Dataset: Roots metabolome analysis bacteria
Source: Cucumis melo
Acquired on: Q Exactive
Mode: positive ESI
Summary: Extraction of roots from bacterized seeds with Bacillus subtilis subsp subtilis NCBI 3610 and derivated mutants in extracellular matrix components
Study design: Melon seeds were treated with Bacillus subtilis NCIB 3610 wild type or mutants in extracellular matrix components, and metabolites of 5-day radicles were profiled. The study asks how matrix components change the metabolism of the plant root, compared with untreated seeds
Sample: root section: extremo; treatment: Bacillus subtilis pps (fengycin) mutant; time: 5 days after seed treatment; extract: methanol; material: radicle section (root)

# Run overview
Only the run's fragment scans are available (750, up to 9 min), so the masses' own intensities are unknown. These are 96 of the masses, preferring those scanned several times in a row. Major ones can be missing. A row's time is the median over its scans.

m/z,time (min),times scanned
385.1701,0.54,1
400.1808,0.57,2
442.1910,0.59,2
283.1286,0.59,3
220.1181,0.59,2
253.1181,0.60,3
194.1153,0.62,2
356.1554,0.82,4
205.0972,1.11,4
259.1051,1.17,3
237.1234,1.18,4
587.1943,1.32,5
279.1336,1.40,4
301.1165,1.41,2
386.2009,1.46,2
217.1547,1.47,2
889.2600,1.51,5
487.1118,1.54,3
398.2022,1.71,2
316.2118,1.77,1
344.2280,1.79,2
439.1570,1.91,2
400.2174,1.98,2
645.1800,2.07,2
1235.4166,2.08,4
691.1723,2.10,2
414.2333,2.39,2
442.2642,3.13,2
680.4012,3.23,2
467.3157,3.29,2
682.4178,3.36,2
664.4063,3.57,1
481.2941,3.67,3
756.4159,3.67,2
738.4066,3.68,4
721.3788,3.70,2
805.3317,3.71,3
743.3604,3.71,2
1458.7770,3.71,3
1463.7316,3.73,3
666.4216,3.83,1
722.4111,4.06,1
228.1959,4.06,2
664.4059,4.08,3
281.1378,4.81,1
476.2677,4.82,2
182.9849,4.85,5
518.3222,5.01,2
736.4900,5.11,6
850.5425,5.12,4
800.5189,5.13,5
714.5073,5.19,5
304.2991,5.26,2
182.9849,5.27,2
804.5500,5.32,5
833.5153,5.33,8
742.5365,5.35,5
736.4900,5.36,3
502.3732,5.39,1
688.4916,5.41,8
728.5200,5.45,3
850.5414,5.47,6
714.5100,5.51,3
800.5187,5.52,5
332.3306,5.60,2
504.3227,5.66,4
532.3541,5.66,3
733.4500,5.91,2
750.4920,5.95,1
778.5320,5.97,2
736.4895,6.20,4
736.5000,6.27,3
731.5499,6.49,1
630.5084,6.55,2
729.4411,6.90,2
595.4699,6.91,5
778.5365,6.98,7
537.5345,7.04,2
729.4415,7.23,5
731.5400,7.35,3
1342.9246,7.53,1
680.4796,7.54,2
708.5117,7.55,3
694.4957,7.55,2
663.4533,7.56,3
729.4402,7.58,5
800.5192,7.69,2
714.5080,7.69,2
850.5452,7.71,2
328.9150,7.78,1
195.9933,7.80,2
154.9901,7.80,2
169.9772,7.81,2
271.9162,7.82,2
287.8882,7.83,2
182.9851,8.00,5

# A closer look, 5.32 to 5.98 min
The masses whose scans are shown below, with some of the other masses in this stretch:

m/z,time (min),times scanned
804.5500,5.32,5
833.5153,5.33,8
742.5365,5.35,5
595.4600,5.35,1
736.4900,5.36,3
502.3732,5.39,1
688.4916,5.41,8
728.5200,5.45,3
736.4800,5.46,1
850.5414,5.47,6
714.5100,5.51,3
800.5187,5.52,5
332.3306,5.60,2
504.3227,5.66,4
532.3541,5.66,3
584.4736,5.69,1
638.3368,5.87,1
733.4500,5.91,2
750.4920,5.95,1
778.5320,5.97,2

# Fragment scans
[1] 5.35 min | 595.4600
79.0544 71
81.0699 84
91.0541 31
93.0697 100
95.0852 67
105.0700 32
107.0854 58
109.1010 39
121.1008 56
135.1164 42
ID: By mass alone: 135.1164 C10H15+, 121.1008 C9H13+, 109.1010 C8H13+, 107.0854 C8H11+, 105.0700 C8H9+, 95.0852 C7H11+, 93.0697 C7H9+, 91.0541 C7H7+, 81.0699 C6H9+, 79.0544 C6H7+.

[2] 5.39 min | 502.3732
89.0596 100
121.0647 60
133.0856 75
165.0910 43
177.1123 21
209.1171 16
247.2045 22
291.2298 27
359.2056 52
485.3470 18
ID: C27H52NO7+; most likely C27H48O7 as [M+NH4]+. No structure assigned.
Ranked candidates for C27H48O7 [M+NH4]+:
- CCCCCCC(C)(C)c1ccc(OCCOCCOCCOCCOCCOCCO)cc1 21%
- CCCCCCCCCc1ccc(OCCOCCOCCOCCOCCOCCO)cc1 14%
- other 65%
Annotated peaks:
- 485.3470 C27H49O7+ (NH3 lost)
- 359.2056 C18H31O7+ (C9H21N lost)
- 247.2045 C17H27O+
- 209.1171 C12H17O3+
- 165.0910 C10H13O2+
- 121.0647 C8H9O+

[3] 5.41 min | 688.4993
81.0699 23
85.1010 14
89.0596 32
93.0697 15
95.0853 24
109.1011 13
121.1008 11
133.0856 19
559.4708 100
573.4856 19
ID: Best ion formula, uncertain: C37H70NO10+. The call may need more than this one scan.
Annotated peaks:
- 559.4708 C36H63O4+
- 121.1008 C9H13+
- 109.1011 C8H13+
- 95.0853 C7H11+
- 93.0697 C7H9+
- 85.1010 C6H13+
- 81.0699 C6H9+

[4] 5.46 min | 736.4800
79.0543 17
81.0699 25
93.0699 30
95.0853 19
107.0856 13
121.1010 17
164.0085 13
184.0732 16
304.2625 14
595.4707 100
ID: By mass alone: 121.1010 C9H13+, 107.0856 C8H11+, 95.0853 C7H11+, 93.0699 C7H9+, 81.0699 C6H9+, 79.0543 C6H7+. Candidate ion formulas, none certain: C44H66NO8+ 0.10.

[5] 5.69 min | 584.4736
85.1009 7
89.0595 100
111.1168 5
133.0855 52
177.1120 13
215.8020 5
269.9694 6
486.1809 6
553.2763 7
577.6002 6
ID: [M+NH4]+ of C30H62O9; a weak lead is CCCCCCCCCCCCCCOCCOCCOCCOCCOCCOCCOCCOCCO or something close to it.
Annotated peaks:
- 177.1120 C8H17O4+
- 133.0855 C6H13O3+
- 111.1168 C8H15+
- 89.0595 C4H9O2+
- 85.1009 C6H13+

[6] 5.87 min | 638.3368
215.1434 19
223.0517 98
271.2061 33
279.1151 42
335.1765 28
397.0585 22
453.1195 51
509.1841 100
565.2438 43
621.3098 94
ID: Best ion formula, uncertain: C33H54NO7P2+.
Ranked candidates for C33H50O7P2 [M+NH4]+:
- CC(C)(C)c1ccc(OP2OCC3(CO2)COP(=O)(Oc2ccc(C(C)(C)C)cc2C(C)(C)C)OC3)c(C(C)(C)C)c1 39%
- other 61%
Annotated peaks:
- 621.3098 C33H51O7P2+ (NH3 lost)
- 509.1841 C25H35O7P2+ (C8H19N lost)
- 397.0585 C17H19O7P2+
- 335.1765 C19H28O3P+
- 271.2061 C19H27O+
- 223.0517 C11H12O3P+
- 215.1434 C15H19O+

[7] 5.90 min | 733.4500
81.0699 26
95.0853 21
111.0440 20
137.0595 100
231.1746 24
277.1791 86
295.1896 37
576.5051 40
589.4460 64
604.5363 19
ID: By mass alone: 111.0440 C6H7O2+, 95.0853 C7H11+, 81.0699 C6H9+.

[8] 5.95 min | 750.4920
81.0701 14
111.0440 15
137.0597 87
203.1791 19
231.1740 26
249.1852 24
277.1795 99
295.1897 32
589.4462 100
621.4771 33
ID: By mass alone: 81.0701 C6H9+. Candidate ion formulas, none certain: C45H68NO8+ 0.22.

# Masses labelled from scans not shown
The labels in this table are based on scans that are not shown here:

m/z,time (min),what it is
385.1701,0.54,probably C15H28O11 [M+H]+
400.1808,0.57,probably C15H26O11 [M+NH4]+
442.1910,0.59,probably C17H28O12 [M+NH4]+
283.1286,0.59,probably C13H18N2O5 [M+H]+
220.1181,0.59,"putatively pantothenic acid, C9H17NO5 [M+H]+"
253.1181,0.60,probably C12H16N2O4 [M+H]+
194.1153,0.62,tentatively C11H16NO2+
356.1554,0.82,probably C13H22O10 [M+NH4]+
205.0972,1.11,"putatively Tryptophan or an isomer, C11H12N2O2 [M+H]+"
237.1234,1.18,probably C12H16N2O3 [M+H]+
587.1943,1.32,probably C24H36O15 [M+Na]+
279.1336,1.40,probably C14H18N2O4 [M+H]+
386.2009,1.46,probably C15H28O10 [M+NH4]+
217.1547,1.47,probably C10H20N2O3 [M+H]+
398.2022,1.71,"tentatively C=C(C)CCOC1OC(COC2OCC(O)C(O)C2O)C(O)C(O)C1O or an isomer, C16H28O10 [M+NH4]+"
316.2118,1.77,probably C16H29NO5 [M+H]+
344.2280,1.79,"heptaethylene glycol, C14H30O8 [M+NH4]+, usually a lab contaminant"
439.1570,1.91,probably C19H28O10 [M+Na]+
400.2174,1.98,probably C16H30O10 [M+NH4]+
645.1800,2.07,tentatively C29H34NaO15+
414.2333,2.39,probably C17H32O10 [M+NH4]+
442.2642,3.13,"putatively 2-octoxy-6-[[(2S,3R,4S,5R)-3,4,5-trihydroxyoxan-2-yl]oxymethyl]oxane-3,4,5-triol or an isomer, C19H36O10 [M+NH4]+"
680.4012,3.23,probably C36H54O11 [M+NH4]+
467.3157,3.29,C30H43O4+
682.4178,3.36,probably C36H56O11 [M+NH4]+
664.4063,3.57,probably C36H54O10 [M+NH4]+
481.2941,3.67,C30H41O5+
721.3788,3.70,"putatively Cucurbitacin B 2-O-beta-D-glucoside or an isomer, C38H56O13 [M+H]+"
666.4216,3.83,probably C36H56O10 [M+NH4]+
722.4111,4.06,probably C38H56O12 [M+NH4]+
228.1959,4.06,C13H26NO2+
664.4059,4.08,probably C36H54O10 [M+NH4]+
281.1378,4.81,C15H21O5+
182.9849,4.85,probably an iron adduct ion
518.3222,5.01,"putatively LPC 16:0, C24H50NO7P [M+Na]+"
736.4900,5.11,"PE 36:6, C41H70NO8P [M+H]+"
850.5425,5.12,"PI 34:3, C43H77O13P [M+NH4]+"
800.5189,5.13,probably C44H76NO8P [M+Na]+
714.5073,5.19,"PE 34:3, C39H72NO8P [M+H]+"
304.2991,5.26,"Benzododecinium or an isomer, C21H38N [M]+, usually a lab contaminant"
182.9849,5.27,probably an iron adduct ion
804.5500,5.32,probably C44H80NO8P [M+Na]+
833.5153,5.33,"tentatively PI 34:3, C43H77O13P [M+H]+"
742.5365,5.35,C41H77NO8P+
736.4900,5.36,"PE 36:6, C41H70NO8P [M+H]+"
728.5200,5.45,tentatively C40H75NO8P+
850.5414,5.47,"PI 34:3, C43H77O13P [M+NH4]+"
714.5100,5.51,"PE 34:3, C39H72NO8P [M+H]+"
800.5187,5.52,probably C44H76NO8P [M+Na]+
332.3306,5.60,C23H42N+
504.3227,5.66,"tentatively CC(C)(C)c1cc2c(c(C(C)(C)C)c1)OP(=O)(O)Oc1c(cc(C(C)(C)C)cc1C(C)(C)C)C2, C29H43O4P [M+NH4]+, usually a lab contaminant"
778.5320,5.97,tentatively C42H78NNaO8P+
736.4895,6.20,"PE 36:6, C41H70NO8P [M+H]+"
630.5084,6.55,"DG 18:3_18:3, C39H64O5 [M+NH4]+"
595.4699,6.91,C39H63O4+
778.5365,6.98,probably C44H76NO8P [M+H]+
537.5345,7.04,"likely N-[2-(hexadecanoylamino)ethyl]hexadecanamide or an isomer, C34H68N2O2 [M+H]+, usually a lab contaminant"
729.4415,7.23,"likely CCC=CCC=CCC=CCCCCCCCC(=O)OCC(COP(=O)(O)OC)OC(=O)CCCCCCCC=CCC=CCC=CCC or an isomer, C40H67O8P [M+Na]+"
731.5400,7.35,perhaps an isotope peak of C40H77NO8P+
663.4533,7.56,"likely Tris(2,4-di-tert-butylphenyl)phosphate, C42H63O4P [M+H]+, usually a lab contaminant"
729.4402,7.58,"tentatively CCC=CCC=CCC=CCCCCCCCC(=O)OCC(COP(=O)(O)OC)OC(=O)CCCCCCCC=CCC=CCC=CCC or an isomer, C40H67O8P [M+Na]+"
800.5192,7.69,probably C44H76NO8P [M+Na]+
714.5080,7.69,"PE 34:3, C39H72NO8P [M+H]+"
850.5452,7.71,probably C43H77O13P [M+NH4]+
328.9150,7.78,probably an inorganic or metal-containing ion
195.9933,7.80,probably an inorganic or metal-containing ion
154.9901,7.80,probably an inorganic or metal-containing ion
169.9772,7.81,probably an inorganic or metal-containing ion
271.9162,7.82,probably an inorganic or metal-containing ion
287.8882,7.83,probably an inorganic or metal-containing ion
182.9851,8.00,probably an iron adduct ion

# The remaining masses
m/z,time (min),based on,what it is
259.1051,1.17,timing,probably [M+Na]+ of the molecule that gives 237.1234 (C12H16N2O3)
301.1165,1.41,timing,probably [M+Na]+ of the molecule that gives 279.1336 (C14H18N2O4)
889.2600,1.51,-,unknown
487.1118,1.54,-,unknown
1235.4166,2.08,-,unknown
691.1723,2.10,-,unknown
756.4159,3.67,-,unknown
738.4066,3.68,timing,probably [M+NH4]+ of the molecule that gives 721.3788 (putatively Cucurbitacin B 2-O-beta-D-glucoside or an isomer)
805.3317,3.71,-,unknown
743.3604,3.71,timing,probably [M+Na]+ of the molecule that gives 721.3788 (putatively Cucurbitacin B 2-O-beta-D-glucoside or an isomer)
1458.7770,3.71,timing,probably [2M+NH4]+ of the molecule that gives 721.3788 (putatively Cucurbitacin B 2-O-beta-D-glucoside or an isomer)
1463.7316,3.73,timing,probably [2M+Na]+ of the molecule that gives 721.3788 (putatively Cucurbitacin B 2-O-beta-D-glucoside or an isomer)
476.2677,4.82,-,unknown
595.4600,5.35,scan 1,unknown
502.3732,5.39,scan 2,probably C27H48O7 [M+NH4]+
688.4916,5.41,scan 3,tentatively C37H70NO10+
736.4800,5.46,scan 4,unknown
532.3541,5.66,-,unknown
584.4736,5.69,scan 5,"tentatively CCCCCCCCCCCCCCOCCOCCOCCOCCOCCOCCOCCOCCO or an isomer, C30H62O9 [M+NH4]+, usually a lab contaminant"
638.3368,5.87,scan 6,tentatively C33H54NO7P2+
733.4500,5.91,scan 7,unknown
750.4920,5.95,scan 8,unknown
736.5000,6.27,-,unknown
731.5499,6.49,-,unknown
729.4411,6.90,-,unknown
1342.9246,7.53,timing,"probably [2M+NH4]+ of the molecule that gives 663.4533 (likely Tris(2,4-di-tert-butylphenyl)phosphate), usually a lab contaminant"
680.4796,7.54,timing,"probably [M+NH4]+ of the molecule that gives 663.4533 (likely Tris(2,4-di-tert-butylphenyl)phosphate), usually a lab contaminant"
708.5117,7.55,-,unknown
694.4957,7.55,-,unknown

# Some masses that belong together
- At 1.18 min, 2 masses probably come from one molecule, C12H16N2O3: 237.1234 [M+H]+ and 259.1051 [M+Na]+.
- At 1.40 min, 2 masses probably come from one molecule, C14H18N2O4: 279.1336 [M+H]+ and 301.1165 [M+Na]+.
- At 3.70 min, 5 masses probably come from one molecule, putatively Cucurbitacin B 2-O-beta-D-glucoside or an isomer (C38H56O13): 721.3788 [M+H]+, 743.3604 [M+Na]+, 738.4066 [M+NH4]+, 1463.7316 [2M+Na]+ and 1458.7770 [2M+NH4]+.
- At 7.56 min, 3 masses probably come from one molecule, likely Tris(2,4-di-tert-butylphenyl)phosphate (C42H63O4P), usually a lab contaminant: 663.4533 [M+H]+, 680.4796 [M+NH4]+ and 1342.9246 [2M+NH4]+.